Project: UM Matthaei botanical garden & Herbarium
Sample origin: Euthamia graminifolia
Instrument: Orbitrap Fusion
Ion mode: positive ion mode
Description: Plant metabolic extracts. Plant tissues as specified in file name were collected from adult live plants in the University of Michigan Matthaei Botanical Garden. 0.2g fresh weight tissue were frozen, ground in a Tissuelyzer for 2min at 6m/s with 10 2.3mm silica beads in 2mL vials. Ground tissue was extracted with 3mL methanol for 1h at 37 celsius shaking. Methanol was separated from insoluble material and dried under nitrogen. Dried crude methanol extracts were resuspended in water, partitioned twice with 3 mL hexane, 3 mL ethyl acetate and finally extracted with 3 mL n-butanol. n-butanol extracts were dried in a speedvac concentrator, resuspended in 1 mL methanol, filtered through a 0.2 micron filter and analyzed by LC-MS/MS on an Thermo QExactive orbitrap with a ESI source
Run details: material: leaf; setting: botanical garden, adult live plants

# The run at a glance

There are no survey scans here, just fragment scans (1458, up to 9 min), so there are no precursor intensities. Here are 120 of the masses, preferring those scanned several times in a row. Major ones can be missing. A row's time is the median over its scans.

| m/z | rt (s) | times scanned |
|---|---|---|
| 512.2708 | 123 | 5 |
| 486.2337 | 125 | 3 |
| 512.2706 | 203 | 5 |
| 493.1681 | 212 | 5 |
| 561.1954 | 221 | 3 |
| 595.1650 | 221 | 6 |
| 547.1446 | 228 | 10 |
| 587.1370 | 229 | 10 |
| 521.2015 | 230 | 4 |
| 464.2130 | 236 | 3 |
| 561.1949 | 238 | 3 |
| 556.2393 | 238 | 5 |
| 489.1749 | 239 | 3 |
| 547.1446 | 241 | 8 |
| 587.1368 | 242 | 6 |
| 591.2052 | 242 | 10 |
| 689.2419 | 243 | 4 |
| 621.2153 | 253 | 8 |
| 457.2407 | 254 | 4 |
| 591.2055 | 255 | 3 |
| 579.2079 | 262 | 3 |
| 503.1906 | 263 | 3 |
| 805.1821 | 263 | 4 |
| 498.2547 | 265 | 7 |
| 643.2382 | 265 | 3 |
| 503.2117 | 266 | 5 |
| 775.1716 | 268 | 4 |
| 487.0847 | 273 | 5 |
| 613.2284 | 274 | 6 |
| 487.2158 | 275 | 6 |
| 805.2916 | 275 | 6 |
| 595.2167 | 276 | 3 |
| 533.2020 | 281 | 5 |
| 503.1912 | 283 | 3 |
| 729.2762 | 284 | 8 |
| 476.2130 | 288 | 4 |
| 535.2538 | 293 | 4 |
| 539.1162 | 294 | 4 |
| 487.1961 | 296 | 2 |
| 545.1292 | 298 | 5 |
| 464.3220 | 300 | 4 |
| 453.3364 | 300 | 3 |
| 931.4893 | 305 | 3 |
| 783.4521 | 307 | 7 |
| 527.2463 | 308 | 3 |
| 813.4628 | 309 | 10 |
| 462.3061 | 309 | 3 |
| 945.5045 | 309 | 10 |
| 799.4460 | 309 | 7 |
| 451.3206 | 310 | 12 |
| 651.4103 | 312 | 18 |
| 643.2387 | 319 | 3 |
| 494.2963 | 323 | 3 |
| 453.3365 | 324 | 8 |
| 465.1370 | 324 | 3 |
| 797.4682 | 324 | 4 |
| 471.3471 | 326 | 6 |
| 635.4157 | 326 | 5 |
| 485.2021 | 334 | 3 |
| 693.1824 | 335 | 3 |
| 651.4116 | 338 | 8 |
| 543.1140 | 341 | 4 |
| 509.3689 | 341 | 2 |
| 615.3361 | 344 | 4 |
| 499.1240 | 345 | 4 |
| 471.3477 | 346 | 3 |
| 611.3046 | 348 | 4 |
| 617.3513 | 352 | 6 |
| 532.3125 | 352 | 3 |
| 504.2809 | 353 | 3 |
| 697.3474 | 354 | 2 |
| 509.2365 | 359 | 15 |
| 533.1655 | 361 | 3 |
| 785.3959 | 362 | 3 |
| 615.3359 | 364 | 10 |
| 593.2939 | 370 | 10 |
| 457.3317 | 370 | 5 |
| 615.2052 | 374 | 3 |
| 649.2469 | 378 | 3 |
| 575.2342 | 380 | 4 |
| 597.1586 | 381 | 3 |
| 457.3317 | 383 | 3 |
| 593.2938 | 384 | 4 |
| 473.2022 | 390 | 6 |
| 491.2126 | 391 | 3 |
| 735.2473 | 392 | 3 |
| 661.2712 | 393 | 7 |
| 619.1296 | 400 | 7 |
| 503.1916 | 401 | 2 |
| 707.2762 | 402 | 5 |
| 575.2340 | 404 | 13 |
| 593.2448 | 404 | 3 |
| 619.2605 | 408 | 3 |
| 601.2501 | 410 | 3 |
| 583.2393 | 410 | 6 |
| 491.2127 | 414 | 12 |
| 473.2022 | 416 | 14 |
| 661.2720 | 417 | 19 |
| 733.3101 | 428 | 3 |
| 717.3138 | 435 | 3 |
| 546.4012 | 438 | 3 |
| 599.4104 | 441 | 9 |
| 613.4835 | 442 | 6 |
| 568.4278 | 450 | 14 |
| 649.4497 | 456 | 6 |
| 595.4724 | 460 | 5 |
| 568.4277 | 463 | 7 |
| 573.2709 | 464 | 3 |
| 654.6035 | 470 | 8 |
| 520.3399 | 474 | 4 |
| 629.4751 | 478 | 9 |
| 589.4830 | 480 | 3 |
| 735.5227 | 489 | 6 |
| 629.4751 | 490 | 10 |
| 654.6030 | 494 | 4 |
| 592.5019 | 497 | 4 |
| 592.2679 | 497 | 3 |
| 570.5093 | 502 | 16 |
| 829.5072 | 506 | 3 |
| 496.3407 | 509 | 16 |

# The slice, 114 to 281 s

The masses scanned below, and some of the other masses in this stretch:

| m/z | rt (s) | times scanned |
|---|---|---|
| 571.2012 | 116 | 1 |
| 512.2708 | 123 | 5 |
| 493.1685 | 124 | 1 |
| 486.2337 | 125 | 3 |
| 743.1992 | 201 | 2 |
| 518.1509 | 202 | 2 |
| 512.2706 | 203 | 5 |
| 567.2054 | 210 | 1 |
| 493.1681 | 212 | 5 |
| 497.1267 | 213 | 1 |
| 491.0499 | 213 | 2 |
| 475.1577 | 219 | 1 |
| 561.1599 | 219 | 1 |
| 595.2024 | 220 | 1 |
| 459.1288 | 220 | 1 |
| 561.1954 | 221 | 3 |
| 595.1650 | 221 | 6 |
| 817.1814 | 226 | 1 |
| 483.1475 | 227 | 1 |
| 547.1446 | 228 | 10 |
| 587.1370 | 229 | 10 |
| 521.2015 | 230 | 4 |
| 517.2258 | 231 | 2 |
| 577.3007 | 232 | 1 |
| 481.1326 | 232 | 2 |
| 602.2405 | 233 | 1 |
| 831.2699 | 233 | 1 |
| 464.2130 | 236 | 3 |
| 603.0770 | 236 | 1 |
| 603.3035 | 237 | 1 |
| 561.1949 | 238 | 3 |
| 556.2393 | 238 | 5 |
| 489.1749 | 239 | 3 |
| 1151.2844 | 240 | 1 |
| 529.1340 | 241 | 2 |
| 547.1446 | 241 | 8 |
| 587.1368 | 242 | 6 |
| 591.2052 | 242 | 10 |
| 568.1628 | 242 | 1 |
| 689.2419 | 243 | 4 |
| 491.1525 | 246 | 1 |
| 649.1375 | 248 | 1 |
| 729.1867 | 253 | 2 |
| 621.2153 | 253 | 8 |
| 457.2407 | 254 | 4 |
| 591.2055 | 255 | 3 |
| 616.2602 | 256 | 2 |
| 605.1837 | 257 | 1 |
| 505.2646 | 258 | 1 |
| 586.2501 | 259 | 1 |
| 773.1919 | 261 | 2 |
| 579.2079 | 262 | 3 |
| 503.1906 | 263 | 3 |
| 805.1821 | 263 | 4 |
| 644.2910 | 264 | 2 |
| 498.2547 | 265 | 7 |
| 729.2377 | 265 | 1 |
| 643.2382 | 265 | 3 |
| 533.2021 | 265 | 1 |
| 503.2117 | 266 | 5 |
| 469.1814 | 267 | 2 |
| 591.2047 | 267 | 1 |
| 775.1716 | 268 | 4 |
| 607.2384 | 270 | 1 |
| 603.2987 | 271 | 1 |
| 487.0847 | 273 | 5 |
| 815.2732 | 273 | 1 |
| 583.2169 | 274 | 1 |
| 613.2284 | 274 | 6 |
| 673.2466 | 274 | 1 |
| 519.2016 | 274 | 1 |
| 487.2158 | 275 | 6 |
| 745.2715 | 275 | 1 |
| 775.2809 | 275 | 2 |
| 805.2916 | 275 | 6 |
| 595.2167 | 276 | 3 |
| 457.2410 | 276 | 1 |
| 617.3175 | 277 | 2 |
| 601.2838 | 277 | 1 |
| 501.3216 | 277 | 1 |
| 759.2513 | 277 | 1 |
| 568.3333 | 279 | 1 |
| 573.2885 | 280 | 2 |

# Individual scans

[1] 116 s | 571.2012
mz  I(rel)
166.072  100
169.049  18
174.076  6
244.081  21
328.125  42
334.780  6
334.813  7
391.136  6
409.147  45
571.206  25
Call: Composition C24H36NaO14+; not identified further. This scan alone may not settle the call.

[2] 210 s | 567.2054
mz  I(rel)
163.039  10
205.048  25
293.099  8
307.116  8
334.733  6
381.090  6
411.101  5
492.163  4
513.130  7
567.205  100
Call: Best ion formula, uncertain: C25H36NaO13+.

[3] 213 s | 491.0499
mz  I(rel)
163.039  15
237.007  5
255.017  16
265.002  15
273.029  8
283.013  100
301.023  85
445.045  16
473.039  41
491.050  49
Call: Peaks explained: 473.039 C17H7F2N8O7+, 445.045 C16H7F2N8O6+. The ion is best explained as C17H9F2N8O8+.

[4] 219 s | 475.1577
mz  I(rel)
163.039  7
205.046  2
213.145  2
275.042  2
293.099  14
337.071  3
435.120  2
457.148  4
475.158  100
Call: Assigned ions: 457.148 C22H26NaO9+, 337.071 C19H13O6+, 293.099 C13H18NaO6+. Likely formula C22H28O10 ([M+Na]+, ion C22H28NaO10+). Estimated probability 0.86.

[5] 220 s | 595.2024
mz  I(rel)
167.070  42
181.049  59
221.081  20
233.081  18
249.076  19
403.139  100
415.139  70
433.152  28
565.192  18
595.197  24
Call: Assigned product ions: 415.139 C22H23O8+, 403.139 C21H23O8+, 181.049 C9H9O4+, 167.070 C9H11O3+. Composition C28H35O14+; not identified further. Estimated probability 1.00.

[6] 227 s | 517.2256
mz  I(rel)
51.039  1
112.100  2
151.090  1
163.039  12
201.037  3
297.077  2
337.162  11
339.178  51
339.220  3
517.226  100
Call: Assigned product ions: 339.178 C16H28NaO6+, 337.162 C16H26NaO6+, 201.037 C6H10NaO6+. Likely formula C22H38O12 ([M+Na]+, ion C22H38NaO12+). Estimated probability 0.96.
Candidates for C22H38O12 [M+Na]+, with the chance of each: 0.15 C=CC(C)(CCC=C(C)COC1OC(CO)C(O)C(O)C1O)OC1OC(CO)C(O)C(O)C1O (in silico); 0.13 CC(=CCOC1OC(CO)C(O)C(O)C1O)CCC=C(C)COC1OC(CO)C(O)C(O)C1O; 0.72 none of these

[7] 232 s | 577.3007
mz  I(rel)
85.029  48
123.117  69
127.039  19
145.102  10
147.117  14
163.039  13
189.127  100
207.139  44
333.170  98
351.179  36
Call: Assigned ions: 333.170 C19H25O5+, 207.139 C13H19O2+, 189.127 C13H17O+, 127.039 C6H7O3+, 123.117 C9H15+, 85.029 C4H5O2+. Best ion formula, uncertain: C31H45O10+. Estimated probability 0.60.

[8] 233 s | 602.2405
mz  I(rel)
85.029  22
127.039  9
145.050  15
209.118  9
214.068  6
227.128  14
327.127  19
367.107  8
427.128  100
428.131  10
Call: Best ion formula, uncertain: C25H41NNaO14+. Another ion of the same compound would help confirm this.

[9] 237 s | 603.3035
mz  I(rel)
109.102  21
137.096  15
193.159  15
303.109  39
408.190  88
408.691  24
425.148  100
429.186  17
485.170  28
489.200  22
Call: Low-mass fragments fit 137.096 C9H13O+, 109.102 C8H13+.

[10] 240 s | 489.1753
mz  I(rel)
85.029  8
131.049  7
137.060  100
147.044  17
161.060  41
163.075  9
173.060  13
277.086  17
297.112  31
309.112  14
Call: Fragment formulas: 297.112 C18H17O4+, 277.086 C18H13O3+, 161.060 C10H9O2+, 137.060 C8H9O2+. Composition C25H29O10+; not identified further. Estimated probability 1.00.

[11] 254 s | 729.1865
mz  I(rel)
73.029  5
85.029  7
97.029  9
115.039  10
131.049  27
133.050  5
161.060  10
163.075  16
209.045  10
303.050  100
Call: Composition C31H37O20+; not identified further. Estimated probability 0.99.

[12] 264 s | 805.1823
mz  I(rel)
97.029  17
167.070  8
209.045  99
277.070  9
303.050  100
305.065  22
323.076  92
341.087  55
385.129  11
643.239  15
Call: Fragment formulas: 341.087 C15H17O9+, 323.076 C15H15O8+, 305.065 C15H13O7+, 303.050 C15H11O7+, 209.045 C10H9O5+, 97.029 C5H5O2+. Likely formula C36H36O21 ([M+H]+, ion C36H37O21+). Estimated probability 0.87.

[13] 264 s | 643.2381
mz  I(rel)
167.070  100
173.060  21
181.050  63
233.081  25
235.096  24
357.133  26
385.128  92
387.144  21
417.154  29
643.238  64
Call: Fragments: 385.128 C21H21O7+, 181.050 C9H9O4+, 167.070 C9H11O3+. Composition C33H39O13+; not identified further. Estimated probability 1.00. Likely class: Furanoid lignans.

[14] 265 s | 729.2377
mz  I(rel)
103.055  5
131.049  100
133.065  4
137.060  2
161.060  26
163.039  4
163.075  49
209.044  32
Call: Ranked ion formulas (unconfirmed): C36H41O16+ 0.47; C34H42NaO16+ 0.13. Low-mass fragments fit 103.055 C8H7+.

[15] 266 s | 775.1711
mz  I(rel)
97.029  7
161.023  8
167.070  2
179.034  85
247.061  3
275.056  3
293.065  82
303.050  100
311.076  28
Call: Composition C35H35O20+; not identified further. Estimated probability 0.99.

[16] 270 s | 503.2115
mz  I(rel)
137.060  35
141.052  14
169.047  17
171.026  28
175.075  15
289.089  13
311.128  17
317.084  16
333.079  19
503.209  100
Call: Assigned product ions: 333.079 C11H18NaO10+, 171.026 C5H8NaO5+, 169.047 C6H10NaO4+, 137.060 C8H9O2+. Likely formula C21H36O12 ([M+Na]+, ion C21H36NaO12+). Estimated probability 0.90.

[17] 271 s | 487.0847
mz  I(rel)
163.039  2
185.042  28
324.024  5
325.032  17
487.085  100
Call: Fragments: 325.032 C15H10NaO7+, 185.042 C6H10NaO5+. Tentatively Hyperoside, O=c1c(OC2OC(CO)C(O)C(O)C2O)c(-c2ccc(O)c(O)c2)oc2cc(O)cc(O)c12 or a related isomer (C21H20O12, [M+Na]+). Estimated probability 0.65.

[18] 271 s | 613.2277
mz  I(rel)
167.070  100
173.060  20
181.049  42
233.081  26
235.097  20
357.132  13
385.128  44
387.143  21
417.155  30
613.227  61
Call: Assigned ions: 385.128 C21H21O7+, 167.070 C9H11O3+. Best ion formula, uncertain: C32H37O12+. Estimated probability 0.82. Likely class: Furanoid lignans.

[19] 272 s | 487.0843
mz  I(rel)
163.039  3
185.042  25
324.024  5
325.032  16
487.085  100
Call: Tentatively Hyperoside, O=c1c(OC2OC(CO)C(O)C(O)C2O)c(-c2ccc(O)c(O)c2)oc2cc(O)cc(O)c12 or a related isomer (C21H20O12, [M+Na]+). Estimated probability 0.65.

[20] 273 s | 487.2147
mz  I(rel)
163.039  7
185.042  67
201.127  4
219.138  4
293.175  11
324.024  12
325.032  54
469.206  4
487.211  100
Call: Best ion formula, uncertain: C21H36NaO11+. This scan alone may not settle the call. Estimated probability 0.89.
Candidates for C21H36O11 [M+Na]+, with the chance of each: 0.11 C=CC(C)(CCC=C(C)CO)OC1OC(COC2OCC(O)C(O)C2O)C(O)C(O)C1O; 0.03 C=CC(C)(CCC=C(C)CO)OC1OC(COC2OCC(O)(CO)C2O)C(O)C(O)C1O; 0.86 none of these

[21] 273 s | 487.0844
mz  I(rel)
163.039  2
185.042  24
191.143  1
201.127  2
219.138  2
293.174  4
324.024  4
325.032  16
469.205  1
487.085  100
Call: Assigned product ions: 325.032 C15H10NaO7+, 185.042 C6H10NaO5+. Tentatively Hyperoside, O=c1c(OC2OC(CO)C(O)C(O)C2O)c(-c2ccc(O)c(O)c2)oc2cc(O)cc(O)c12 or a related isomer (C21H20O12, [M+Na]+). Estimated probability 0.63.

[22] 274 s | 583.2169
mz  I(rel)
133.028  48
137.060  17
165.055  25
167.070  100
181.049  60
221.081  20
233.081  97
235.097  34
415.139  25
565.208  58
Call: Assigned ions: 565.208 C31H33O10+, 235.097 C13H15O4+, 233.081 C13H13O4+, 181.049 C9H9O4+, 167.070 C9H11O3+, 133.028 C8H5O2+. Best ion formula, uncertain: C31H35O11+. Estimated probability 0.84.

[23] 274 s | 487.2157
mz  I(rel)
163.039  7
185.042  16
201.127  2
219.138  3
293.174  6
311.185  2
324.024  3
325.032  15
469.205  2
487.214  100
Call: Best ion formula, uncertain: C21H36NaO11+. This scan alone may not settle the call. Estimated probability 0.87.
Candidates for C21H36O11 [M+Na]+, with the chance of each: 0.11 C=CC(C)(CCC=C(C)CO)OC1OC(COC2OCC(O)C(O)C2O)C(O)C(O)C1O; 0.03 C=CC(C)(CCC=C(C)CO)OC1OC(COC2OCC(O)(CO)C2O)C(O)C(O)C1O; 0.86 none of these

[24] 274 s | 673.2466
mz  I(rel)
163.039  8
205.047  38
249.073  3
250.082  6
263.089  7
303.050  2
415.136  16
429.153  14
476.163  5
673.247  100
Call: Assigned ions: 415.136 C20H24NaO8+, 205.047 C9H10NaO4+. Likely formula C32H42O14 ([M+Na]+, ion C32H42NaO14+). Estimated probability 0.95.
Candidates for C32H42O14 [M+Na]+, with the chance of each: 0.34 COc1cc(C(O)C(CO)Oc2c(OC)cc(C(O)C(CO)Oc3c(OC)cc(CC(O)CO)cc3OC)cc2OC)ccc1O; 0.05 COc1cc(C(O)C(CO)Oc2c(OC)cc(C(O)C(CO)Oc3c(OC)cc(C(C)O)cc3OC)cc2OC)cc(OC)c1O (in silico); 0.61 none of these

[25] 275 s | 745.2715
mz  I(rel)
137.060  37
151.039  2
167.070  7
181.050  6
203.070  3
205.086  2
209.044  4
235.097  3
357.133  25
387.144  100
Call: Ranked ion formulas (unconfirmed): C38H41N4O12+ 0.17.

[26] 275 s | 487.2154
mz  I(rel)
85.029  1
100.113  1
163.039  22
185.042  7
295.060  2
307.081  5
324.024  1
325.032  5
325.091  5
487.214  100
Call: Composition C21H36NaO11+; not identified further. This scan alone may not settle the call. Estimated probability 0.93.
Candidates for C21H36O11 [M+Na]+, with the chance of each: 0.10 C=CC(C)(CCC=C(C)CO)OC1OC(COC2OCC(O)C(O)C2O)C(O)C(O)C1O; 0.06 C=CC(C)(CCC=C(C)CO)OC1OC(COC2OCC(O)(CO)C2O)C(O)C(O)C1O; 0.84 none of these

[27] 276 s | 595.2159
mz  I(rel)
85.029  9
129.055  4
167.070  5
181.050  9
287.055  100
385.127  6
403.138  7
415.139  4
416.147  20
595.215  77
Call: Ranked ion formulas (unconfirmed): C30H36NaO11+ 0.11. Low-mass fragments fit 85.029 C4H5O2+.

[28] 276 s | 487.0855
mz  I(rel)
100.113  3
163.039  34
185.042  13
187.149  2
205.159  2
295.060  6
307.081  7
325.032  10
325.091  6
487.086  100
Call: Tentatively Hyperoside, O=c1c(OC2OC(CO)C(O)C(O)C2O)c(-c2ccc(O)c(O)c2)oc2cc(O)cc(O)c12 or a related isomer (C21H20O12, [M+Na]+). Estimated probability 0.58. Likely class: Flavonoids. This scan alone may not settle the call.

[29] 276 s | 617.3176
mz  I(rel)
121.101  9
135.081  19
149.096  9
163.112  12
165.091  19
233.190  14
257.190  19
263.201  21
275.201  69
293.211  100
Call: Assigned product ions: 293.211 C18H29O3+, 275.201 C18H27O2+, 263.201 C17H27O2+. Composition C30H49O13+; not identified further. Estimated probability 0.97.

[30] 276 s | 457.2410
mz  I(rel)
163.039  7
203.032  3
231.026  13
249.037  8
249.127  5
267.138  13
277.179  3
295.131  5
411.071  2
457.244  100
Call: Likely formula C21H38O9 ([M+Na]+, ion C21H38NaO9+). This scan alone may not settle the call. Estimated probability 0.87.

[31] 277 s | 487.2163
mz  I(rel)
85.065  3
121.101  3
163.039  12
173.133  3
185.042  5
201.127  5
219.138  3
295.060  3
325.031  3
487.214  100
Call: Best ion formula, uncertain: C21H36NaO11+. This scan alone may not settle the call. Estimated probability 0.65.
Candidates for C21H36O11 [M+Na]+, with the chance of each: 0.08 C=CC(C)(CCC=C(C)CO)OC1OC(COC2OCC(O)C(O)C2O)C(O)C(O)C1O; 0.05 C=CC(C)(CCC=C(C)CO)OC1OC(COC2OCC(O)(CO)C2O)C(O)C(O)C1O; 0.87 none of these

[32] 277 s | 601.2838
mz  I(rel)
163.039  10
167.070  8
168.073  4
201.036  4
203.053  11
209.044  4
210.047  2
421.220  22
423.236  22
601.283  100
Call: Assigned ions: 423.236 C21H36NaO7+, 421.220 C21H34NaO7+, 203.053 C6H12NaO6+, 167.070 C9H11O3+. Likely formula C27H46O13 ([M+Na]+, ion C27H46NaO13+). Estimated probability 0.95.

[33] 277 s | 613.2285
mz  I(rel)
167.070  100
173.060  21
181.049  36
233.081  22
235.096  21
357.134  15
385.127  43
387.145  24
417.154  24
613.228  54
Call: Assigned product ions: 417.154 C22H25O8+, 387.145 C21H23O7+, 233.081 C13H13O4+, 181.049 C9H9O4+, 173.060 C11H9O2+, 167.070 C9H11O3+. Best ion formula, uncertain: C32H37O12+. Estimated probability 0.82.

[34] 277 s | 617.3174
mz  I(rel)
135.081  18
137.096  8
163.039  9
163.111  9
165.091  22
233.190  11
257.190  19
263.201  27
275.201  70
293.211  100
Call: Best ion formula, uncertain: C30H49O13+. This scan alone may not settle the call. Estimated probability 0.86.

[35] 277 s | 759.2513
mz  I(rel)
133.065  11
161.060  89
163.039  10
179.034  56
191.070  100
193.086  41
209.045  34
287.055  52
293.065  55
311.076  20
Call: Ranked ion formulas (unconfirmed): C37H43O17+ 0.43.

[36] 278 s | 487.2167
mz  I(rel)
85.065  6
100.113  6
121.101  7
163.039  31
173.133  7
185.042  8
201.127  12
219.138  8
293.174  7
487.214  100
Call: Low-mass fragments fit 173.133 C13H17+, 121.101 C9H13+, 100.113 C6H14N+, 85.065 C5H9O+.

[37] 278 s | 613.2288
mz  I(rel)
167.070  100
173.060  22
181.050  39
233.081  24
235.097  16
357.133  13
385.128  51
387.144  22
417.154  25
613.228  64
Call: Assigned ions: 385.128 C21H21O7+, 167.070 C9H11O3+. Best ion formula, uncertain: C32H37O12+. Estimated probability 0.82.

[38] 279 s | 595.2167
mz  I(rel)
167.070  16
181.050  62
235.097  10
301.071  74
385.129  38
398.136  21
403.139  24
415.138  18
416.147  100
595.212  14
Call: Best ion formula, uncertain: C32H35O11+. Another ion of the same compound would help confirm this. Estimated probability 0.79.

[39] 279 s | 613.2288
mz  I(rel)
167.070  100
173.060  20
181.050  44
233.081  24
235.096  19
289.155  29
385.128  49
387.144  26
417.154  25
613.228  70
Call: Assigned ions: 417.154 C22H25O8+, 387.144 C21H23O7+, 385.128 C21H21O7+, 233.081 C13H13O4+, 181.050 C9H9O4+, 167.070 C9H11O3+. Best ion formula, uncertain: C32H37O12+. Estimated probability 0.82.

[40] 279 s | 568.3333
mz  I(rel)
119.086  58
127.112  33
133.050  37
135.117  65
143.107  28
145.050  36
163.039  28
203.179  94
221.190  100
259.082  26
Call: Assigned ions: 221.190 C15H25O+, 203.179 C15H23+, 145.050 C6H9O4+, 135.117 C10H15+, 133.050 C5H9O4+, 119.086 C9H11+. Likely formula C26H46O12 ([M+NH4]+, ion C26H50NO12+). Estimated probability 0.98.

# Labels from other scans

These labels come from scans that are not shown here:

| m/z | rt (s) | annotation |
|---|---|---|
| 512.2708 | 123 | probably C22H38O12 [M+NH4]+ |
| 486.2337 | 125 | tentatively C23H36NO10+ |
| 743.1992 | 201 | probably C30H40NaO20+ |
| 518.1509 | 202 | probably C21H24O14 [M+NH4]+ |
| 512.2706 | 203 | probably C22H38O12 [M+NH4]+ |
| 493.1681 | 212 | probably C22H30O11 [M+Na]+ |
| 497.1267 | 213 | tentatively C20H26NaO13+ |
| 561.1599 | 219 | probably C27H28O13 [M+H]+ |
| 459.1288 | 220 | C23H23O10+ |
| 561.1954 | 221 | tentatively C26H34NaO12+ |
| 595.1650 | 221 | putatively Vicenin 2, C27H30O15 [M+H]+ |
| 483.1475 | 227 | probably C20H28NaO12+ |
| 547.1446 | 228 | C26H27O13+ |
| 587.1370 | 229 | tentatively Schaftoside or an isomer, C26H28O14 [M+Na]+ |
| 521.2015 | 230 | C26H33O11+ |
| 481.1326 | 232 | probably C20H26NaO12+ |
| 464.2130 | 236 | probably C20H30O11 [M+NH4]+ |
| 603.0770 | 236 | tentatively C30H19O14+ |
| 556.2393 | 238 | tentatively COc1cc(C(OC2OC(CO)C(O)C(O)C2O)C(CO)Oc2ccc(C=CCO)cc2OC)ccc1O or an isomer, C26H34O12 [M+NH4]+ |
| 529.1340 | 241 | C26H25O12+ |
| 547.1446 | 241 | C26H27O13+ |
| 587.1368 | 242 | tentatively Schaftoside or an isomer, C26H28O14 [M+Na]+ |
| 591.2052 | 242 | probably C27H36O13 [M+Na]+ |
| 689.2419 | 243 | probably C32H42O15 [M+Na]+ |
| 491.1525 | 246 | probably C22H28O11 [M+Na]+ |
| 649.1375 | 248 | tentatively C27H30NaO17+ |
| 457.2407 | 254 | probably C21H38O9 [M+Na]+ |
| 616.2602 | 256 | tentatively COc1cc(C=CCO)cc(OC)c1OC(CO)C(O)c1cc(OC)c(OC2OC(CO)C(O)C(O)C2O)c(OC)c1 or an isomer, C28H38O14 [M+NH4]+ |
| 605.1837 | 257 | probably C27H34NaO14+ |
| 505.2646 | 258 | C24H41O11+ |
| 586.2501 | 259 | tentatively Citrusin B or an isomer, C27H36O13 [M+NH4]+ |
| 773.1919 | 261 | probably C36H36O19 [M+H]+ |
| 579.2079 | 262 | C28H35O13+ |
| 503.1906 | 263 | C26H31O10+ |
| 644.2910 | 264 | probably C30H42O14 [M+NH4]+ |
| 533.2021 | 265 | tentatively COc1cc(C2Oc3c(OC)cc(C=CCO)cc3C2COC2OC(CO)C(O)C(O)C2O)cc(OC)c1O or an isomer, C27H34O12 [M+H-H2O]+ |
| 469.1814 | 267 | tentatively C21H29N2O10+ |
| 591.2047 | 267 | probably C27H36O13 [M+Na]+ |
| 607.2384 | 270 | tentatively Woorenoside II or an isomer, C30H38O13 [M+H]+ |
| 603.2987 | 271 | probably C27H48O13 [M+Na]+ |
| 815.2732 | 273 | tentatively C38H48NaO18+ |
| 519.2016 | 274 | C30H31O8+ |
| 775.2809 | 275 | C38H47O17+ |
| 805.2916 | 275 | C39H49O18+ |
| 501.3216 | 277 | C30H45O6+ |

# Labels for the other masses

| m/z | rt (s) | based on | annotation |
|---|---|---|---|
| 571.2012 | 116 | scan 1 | probably C24H36NaO14+ |
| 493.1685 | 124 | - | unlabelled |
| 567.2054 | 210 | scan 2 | tentatively C25H36NaO13+ |
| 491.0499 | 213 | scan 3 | C17H9F2N8O8+ |
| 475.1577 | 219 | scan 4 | probably C22H28O10 [M+Na]+ |
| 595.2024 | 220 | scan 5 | C28H35O14+ |
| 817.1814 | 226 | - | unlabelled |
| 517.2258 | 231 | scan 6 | probably C22H38O12 [M+Na]+ |
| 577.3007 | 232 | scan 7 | tentatively C31H45O10+ |
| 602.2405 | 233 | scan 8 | tentatively C25H41NNaO14+ |
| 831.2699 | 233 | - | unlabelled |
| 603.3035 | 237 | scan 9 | unlabelled |
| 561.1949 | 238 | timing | probably [M+Na]+ of the molecule that gives 556.2393 (C26H34O12) |
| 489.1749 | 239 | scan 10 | C25H29O10+ |
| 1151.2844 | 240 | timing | probably [2M+Na]+ of the molecule that gives 587.1368 (tentatively Schaftoside or an isomer) |
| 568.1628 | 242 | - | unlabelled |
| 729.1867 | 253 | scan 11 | C31H37O20+ |
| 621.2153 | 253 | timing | probably [M+Na]+ of the molecule that gives 616.2602 (C28H38O14) |
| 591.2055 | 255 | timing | probably [M+Na]+ of the molecule that gives 586.2501 (tentatively Citrusin B or an isomer) |
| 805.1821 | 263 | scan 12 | probably C36H36O21 [M+H]+ |
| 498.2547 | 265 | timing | probably [M+NH4]+ of the molecule that gives 503.2117 (C21H36O12) |
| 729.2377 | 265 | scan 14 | unlabelled |
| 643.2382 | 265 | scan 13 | C33H39O13+ |
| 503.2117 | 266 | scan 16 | probably C21H36O12 [M+Na]+ |
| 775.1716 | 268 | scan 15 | C35H35O20+ |
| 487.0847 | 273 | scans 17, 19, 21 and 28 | tentatively Hyperoside or an isomer, C21H20O12 [M+Na]+ |
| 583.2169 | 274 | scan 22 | tentatively C31H35O11+ |
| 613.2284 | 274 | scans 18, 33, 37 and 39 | tentatively C32H37O12+ |
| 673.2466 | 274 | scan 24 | probably C32H42O14 [M+Na]+ |
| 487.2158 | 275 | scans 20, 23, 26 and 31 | tentatively C21H36NaO11+ |
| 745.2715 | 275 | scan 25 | unlabelled |
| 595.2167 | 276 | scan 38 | tentatively C32H35O11+ |
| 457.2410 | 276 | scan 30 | probably C21H38O9 [M+Na]+ |
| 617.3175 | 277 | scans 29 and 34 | C30H49O13+ |
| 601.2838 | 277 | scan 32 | probably C27H46O13 [M+Na]+ |
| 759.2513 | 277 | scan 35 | unlabelled |
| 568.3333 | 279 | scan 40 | probably C26H46O12 [M+NH4]+ |
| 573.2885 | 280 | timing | probably [M+Na]+ of the molecule that gives 568.3333 (C26H46O12) |

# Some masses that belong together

- At 238 s, 2 masses probably come from one molecule, tentatively COc1cc(C(OC2OC(CO)C(O)C(O)C2O)C(CO)Oc2ccc(C=CCO)cc2OC)ccc1O or an isomer (C26H34O12): 556.2393 [M+NH4]+ and 561.1949 [M+Na]+.
- At 242 s, 2 masses probably come from one molecule, tentatively Schaftoside or an isomer (C26H28O14): 587.1368 [M+Na]+ and 1151.2844 [2M+Na]+.
- At 256 s, 2 masses probably come from one molecule, tentatively COc1cc(C=CCO)cc(OC)c1OC(CO)C(O)c1cc(OC)c(OC2OC(CO)C(O)C(O)C2O)c(OC)c1 or an isomer (C28H38O14): 616.2602 [M+NH4]+ and 621.2153 [M+Na]+.
- At 259 s, 2 masses probably come from one molecule, tentatively Citrusin B or an isomer (C27H36O13): 586.2501 [M+NH4]+ and 591.2055 [M+Na]+.
- At 266 s, 2 masses probably come from one molecule, C21H36O12: 503.2117 [M+Na]+ and 498.2547 [M+NH4]+.
- At 279 s, 2 masses probably come from one molecule, C26H46O12: 568.3333 [M+NH4]+ and 573.2885 [M+Na]+.